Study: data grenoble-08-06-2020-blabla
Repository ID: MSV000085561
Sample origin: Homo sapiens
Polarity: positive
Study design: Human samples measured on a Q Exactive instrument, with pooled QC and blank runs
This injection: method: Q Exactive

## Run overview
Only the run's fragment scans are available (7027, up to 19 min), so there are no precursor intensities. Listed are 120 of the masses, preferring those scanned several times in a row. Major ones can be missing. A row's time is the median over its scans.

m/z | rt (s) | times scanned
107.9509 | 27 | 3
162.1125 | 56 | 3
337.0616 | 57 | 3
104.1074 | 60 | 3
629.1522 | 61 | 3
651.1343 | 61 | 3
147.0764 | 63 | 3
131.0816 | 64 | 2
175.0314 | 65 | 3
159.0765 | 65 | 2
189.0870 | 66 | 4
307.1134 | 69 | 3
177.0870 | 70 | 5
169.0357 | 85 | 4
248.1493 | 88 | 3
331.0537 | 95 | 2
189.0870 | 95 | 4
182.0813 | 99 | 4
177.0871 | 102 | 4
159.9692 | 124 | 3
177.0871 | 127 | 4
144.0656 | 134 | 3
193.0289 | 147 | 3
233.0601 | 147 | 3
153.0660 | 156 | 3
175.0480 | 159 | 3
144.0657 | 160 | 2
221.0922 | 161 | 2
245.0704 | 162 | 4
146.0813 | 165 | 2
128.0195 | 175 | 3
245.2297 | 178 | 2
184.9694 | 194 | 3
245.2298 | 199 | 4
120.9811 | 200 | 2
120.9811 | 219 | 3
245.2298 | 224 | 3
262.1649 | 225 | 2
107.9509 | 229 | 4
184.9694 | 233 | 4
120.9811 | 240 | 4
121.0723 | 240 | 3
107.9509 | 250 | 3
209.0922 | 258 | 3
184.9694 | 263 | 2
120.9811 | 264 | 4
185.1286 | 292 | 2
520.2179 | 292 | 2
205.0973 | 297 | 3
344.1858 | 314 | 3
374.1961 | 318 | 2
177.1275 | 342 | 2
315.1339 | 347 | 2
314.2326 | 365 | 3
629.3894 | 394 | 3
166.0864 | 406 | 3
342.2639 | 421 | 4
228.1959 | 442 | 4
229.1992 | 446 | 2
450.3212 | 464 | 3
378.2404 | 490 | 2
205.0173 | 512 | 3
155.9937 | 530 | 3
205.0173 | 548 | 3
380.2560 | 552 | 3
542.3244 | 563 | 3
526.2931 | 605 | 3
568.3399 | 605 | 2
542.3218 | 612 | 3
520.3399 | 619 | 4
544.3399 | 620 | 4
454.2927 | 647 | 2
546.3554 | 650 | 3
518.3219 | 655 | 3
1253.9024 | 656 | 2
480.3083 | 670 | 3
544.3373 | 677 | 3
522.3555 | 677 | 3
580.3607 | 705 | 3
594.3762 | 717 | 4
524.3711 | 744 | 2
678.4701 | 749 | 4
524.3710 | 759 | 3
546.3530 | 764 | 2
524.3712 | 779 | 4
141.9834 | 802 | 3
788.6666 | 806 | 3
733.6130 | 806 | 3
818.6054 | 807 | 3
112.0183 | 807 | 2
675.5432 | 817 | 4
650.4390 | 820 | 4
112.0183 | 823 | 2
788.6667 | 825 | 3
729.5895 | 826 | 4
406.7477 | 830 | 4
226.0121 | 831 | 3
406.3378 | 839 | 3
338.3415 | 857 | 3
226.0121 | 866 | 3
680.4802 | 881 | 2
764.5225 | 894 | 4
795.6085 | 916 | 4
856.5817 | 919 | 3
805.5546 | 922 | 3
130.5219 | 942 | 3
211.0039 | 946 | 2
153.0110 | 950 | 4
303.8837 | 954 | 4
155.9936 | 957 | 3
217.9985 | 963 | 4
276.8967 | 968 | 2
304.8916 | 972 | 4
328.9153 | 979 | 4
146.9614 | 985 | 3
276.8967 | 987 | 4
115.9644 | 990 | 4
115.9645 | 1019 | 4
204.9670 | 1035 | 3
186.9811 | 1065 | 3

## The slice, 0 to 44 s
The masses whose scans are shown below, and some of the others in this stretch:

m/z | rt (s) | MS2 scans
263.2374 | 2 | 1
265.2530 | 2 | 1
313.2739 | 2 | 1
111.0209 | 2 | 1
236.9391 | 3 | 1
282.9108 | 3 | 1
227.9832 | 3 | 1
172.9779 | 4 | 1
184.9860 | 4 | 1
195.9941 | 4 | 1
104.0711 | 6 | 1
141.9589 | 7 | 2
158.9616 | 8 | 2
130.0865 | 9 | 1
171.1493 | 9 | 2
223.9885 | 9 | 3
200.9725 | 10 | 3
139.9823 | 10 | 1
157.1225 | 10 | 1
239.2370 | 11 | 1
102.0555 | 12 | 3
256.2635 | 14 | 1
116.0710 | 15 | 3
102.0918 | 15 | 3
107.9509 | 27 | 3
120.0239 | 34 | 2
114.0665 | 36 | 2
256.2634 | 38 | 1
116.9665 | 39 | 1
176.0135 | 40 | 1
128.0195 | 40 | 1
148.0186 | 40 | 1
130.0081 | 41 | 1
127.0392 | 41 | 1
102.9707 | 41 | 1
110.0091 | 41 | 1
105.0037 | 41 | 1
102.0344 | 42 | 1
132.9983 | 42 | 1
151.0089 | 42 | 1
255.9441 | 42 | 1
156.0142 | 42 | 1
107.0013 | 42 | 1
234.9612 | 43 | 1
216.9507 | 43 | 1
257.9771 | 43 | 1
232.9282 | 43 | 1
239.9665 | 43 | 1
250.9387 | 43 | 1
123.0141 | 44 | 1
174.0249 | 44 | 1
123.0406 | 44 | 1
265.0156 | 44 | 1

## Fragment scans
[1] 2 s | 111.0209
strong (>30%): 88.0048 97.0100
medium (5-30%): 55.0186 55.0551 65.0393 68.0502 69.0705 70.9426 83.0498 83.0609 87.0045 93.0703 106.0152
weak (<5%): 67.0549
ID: Fragments with one fitting formula: 55.0186 C3H3O+. Formula: undetermined. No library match.

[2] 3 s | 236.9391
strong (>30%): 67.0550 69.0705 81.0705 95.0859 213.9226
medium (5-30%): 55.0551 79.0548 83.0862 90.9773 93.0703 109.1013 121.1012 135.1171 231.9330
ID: Likely inorganic or metal-containing ion. A better scan would help confirm this.

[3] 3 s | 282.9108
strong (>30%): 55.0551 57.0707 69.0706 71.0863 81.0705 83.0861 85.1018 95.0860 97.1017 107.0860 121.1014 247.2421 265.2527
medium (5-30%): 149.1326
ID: Fragments with one fitting formula: 81.0705 C6H9+, 71.0863 C5H11+, 69.0706 C5H9+. Formula: undetermined. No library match.

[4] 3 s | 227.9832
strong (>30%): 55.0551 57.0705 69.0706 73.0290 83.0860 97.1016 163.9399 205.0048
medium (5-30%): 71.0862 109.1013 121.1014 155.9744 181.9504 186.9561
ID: Probably not a sample metabolite as such: iron adduct ion, FeC6H8N2O4+. A better scan would help confirm this.

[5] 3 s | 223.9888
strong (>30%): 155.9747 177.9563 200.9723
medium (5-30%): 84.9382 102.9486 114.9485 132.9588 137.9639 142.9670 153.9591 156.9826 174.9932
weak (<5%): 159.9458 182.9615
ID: Likely inorganic or metal-containing ion.

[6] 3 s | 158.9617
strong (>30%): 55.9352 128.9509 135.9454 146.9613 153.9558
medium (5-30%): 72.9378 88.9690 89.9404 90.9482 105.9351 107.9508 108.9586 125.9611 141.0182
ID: Likely salt cluster ion.

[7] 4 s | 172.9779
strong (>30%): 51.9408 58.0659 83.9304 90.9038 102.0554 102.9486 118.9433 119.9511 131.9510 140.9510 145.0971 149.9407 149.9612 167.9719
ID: Likely inorganic or metal-containing ion.

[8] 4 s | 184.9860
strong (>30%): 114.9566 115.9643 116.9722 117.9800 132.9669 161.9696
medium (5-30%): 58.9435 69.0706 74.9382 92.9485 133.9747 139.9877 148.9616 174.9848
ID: Likely inorganic or metal-containing ion.

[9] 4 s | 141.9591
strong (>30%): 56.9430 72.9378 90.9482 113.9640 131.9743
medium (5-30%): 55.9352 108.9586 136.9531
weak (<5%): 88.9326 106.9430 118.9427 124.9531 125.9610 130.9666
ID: Likely inorganic or metal-containing ion.

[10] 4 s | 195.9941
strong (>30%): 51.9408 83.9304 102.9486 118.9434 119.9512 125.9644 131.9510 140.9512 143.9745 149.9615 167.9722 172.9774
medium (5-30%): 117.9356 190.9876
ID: Likely inorganic or metal-containing ion.

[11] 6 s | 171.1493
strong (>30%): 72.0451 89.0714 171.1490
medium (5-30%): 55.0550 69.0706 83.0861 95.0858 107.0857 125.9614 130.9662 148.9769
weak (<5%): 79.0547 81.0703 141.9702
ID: Ion C9H19N2O+, likely [M+H]+ of C9H18N2O; structure open.
Chance of each structure for C9H18N2O [M+H]+: 0.47 3-Cyclohexyl-1,1-dimethylurea, CN(C)C(=O)NC1CCCCC1; 0.53 none of these
Peaks: 171.1490: C9H19N2O+ (precursor); 107.0857: C8H11+; 95.0858: C7H11+; 89.0714: C3H9N2O+; 83.0861: C6H11+; 81.0703: C6H9+; 79.0547: C6H7+; 72.0451: C3H6NO+; 69.0706: C5H9+; 55.0550: C4H7+

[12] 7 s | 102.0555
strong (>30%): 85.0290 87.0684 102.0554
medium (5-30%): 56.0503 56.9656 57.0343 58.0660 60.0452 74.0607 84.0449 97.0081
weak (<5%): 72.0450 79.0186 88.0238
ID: Ion C4H8NO2+, likely [M+H]+ of C4H7NO2; structure open.
Chance of each structure for C4H7NO2 [M+H]+: 0.26 Acetoacetamide, CC(=O)CC(N)=O; 0.74 none of these
Peaks: 102.0554: C4H8NO2+ (precursor); 85.0290: C4H5O2+; 84.0449: C4H6NO+; 74.0607: C3H8NO+; 60.0452: C2H6NO+; 58.0660: C3H8N+; 57.0343: C3H5O+; 56.0503: C3H6N+

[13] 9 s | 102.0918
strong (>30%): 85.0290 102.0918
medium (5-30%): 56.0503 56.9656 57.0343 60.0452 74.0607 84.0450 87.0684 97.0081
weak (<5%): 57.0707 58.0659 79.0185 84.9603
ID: Best ion formula, uncertain: C5H12NO+.

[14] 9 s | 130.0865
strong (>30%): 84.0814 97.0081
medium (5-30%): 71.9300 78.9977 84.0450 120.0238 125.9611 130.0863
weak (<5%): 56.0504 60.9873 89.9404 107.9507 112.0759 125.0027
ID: Ion formula C6H12NO2+; adduct and structure open. Some main peaks are unassigned, so the spectrum may be mixed.

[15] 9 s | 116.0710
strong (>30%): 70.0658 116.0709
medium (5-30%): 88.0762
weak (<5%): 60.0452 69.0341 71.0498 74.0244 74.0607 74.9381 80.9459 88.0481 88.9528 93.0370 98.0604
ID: [M+H]+ of C5H9NO2; probably Proline, O=C(O)C1CCCN1 or a near isomer.
Chance of each structure for C5H9NO2 [M+H]+: 0.36 Proline, O=C(O)C1CCCN1; 0.64 none of these
Peaks: 116.0709: C5H10NO2+ (precursor); 88.0762: C4H10NO+; 71.0498: C4H7O+; 70.0658: C4H8N+

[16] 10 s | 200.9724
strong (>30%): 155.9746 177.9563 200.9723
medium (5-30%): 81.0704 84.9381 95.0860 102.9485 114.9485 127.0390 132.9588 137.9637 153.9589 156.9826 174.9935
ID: Likely inorganic or metal-containing ion.

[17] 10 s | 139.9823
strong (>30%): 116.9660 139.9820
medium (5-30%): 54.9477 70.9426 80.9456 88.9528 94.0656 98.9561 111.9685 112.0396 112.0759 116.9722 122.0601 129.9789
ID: Likely inorganic or metal-containing ion.

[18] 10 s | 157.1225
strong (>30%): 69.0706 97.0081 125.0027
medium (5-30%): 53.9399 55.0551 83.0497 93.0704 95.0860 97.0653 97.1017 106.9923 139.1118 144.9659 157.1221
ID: Ion C9H17O2+, likely [M+H]+ of C9H16O2; structure open.

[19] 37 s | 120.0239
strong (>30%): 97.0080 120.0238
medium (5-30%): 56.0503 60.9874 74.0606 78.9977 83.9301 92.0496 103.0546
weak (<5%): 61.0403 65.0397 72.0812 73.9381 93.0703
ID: Formula: undetermined. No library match.

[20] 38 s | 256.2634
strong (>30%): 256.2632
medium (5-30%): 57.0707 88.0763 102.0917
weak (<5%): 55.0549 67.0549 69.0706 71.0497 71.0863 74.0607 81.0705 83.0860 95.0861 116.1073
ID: [M+H]+ of C16H33NO; probably Palmitamide, CCCCCCCCCCCCCCCC(N)=O or a near isomer.
Peaks: 256.2632: C16H34NO+ (precursor); 116.1073: C6H14NO+; 102.0917: C5H12NO+; 95.0861: C7H11+; 88.0763: C4H10NO+; 83.0860: C6H11+; 81.0705: C6H9+; 74.0607: C3H8NO+; 71.0863: C5H11+; 71.0497: C4H7O+; 69.0706: C5H9+; 67.0549: C5H7+; 57.0707: C4H9+; 55.0549: C4H7+

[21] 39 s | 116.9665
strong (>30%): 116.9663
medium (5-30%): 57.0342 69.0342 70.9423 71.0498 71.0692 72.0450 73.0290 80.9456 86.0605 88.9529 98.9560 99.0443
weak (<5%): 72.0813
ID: Losses from the precursor: H2O to 98.9560, 2 H2O to 80.9456. Formula: undetermined. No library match.

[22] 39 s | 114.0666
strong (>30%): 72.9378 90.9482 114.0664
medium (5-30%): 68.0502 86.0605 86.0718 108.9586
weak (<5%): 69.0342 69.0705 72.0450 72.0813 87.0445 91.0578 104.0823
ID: Best ion formula, uncertain: C4H8N3O+.

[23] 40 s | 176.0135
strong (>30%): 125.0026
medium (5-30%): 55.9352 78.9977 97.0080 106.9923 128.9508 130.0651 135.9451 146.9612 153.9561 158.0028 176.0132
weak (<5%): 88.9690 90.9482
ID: Losses from the precursor: H2O to 158.0028. Formula: undetermined. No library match.

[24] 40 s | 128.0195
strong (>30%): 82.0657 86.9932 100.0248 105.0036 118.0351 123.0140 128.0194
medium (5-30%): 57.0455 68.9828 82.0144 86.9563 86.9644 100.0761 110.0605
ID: Probably not a sample metabolite as such: magnesium adduct ion, MgC3H6NO3+.

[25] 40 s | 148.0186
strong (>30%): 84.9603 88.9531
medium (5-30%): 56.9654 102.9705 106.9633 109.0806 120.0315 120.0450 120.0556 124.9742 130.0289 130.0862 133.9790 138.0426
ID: Likely inorganic or metal-containing ion.

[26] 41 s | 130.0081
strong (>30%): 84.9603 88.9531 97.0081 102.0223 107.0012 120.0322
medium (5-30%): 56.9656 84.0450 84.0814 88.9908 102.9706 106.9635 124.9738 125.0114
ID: Formula: undetermined. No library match.

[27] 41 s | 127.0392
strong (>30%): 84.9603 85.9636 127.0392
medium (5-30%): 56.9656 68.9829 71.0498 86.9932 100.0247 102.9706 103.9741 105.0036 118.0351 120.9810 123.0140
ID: Best ion formula, uncertain: C6H7O3+. A better scan would help confirm this. Some main peaks are unassigned, so the spectrum may be mixed.

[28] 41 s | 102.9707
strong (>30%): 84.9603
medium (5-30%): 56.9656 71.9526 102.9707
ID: Likely inorganic or metal-containing ion.

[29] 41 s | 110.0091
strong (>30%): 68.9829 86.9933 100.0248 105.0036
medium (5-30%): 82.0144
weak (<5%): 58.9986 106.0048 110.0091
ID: Probably not a sample metabolite as such: magnesium adduct ion, MgC3H4NO2+.

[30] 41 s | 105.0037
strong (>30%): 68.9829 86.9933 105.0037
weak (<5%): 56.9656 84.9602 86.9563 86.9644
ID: Probably not a sample metabolite as such: magnesium adduct ion, MgCH5O4+.

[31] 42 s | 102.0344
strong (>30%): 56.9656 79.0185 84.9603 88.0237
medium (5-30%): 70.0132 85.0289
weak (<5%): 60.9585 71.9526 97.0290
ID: Formula: undetermined. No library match.

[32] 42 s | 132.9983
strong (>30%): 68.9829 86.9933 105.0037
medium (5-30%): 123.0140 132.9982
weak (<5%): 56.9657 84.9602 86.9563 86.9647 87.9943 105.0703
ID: Probably not a sample metabolite as such: magnesium adduct ion, MgC2H5O5+.

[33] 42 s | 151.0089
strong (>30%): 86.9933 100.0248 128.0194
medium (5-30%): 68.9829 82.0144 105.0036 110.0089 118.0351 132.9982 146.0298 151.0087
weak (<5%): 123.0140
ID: Probably not a sample metabolite as such: magnesium adduct ion, MgC3H6NO3Na+.

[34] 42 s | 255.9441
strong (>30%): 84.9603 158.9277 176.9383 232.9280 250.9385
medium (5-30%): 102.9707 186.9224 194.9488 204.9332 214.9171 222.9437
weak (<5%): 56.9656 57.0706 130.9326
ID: Likely inorganic or metal-containing ion.

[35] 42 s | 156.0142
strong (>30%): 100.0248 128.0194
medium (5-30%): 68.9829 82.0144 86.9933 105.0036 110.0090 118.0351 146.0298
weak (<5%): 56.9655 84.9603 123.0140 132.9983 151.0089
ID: Probably not a sample metabolite as such: magnesium adduct ion, MgC4H6NO4+.

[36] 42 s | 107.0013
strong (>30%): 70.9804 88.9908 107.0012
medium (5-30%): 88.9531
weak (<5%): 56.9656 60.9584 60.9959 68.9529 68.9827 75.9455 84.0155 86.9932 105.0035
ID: Losses from the precursor: H2O to 88.9908, 2 H2O to 70.9804. Formula: undetermined. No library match.

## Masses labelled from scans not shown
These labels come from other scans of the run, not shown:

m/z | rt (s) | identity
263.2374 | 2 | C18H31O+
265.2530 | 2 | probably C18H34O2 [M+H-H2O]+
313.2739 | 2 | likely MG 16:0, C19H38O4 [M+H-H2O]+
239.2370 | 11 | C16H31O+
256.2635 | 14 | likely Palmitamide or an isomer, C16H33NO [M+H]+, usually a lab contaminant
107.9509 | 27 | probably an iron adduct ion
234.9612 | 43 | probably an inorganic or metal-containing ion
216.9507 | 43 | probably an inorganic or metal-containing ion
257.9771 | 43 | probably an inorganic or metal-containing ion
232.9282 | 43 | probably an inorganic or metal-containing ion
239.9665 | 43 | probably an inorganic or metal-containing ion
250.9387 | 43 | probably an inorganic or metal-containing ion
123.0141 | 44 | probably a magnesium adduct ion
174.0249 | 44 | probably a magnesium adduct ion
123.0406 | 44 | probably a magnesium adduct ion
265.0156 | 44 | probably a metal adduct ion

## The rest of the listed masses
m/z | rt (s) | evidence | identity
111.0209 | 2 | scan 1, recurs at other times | unlabelled (perhaps background, or a peak's tail)
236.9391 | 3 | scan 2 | probably an inorganic or metal-containing ion
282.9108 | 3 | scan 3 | unlabelled
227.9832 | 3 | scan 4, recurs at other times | probably an iron adduct ion (perhaps background, or a peak's tail)
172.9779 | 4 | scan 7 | probably an inorganic or metal-containing ion
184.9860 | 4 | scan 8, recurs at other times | probably an inorganic or metal-containing ion (perhaps background, or a peak's tail)
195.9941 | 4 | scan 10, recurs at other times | probably an inorganic or metal-containing ion (perhaps background, or a peak's tail)
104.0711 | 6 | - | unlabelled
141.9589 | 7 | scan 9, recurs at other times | probably an inorganic or metal-containing ion (perhaps background, or a peak's tail)
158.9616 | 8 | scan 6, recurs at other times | probably a salt cluster ion (perhaps background, or a peak's tail)
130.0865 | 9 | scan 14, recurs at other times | probably C6H12NO2+ (the spectrum may be mixed) (perhaps background, or a peak's tail)
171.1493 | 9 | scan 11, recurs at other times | probably C9H18N2O [M+H]+ (perhaps background, or a peak's tail)
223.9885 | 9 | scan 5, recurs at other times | probably an inorganic or metal-containing ion (perhaps background, or a peak's tail)
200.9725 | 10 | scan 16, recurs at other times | probably an inorganic or metal-containing ion (perhaps background, or a peak's tail)
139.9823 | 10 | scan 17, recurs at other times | probably an inorganic or metal-containing ion (perhaps background, or a peak's tail)
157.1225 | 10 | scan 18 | probably C9H16O2 [M+H]+
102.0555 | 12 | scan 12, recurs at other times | probably C4H7NO2 [M+H]+ (perhaps background, or a peak's tail)
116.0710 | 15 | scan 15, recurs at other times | likely Proline or an isomer, C5H9NO2 [M+H]+ (perhaps background, or a peak's tail)
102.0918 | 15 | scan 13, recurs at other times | tentatively C5H12NO+ (perhaps background, or a peak's tail)
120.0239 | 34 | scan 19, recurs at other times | unlabelled (perhaps background, or a peak's tail)
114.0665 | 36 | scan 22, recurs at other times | tentatively C4H8N3O+ (perhaps background, or a peak's tail)
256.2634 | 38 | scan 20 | likely Palmitamide or an isomer, C16H33NO [M+H]+, usually a lab contaminant
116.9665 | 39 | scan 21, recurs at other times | unlabelled (perhaps background, or a peak's tail)
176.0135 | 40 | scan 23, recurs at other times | unlabelled (perhaps background, or a peak's tail)
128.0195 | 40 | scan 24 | probably a magnesium adduct ion
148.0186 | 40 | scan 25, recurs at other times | probably an inorganic or metal-containing ion (perhaps background, or a peak's tail)
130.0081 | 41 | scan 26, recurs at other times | unlabelled (perhaps background, or a peak's tail)
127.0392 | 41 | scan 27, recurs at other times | tentatively C6H7O3+ (the spectrum may be mixed) (perhaps background, or a peak's tail)
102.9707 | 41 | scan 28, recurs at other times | probably an inorganic or metal-containing ion (perhaps background, or a peak's tail)
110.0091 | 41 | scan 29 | probably a magnesium adduct ion
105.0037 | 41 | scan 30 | probably a magnesium adduct ion
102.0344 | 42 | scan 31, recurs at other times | unlabelled (perhaps background, or a peak's tail)
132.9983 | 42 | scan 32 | probably a magnesium adduct ion
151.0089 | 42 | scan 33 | probably a magnesium adduct ion
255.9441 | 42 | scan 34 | probably an inorganic or metal-containing ion
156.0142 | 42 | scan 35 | probably a magnesium adduct ion
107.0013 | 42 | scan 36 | unlabelled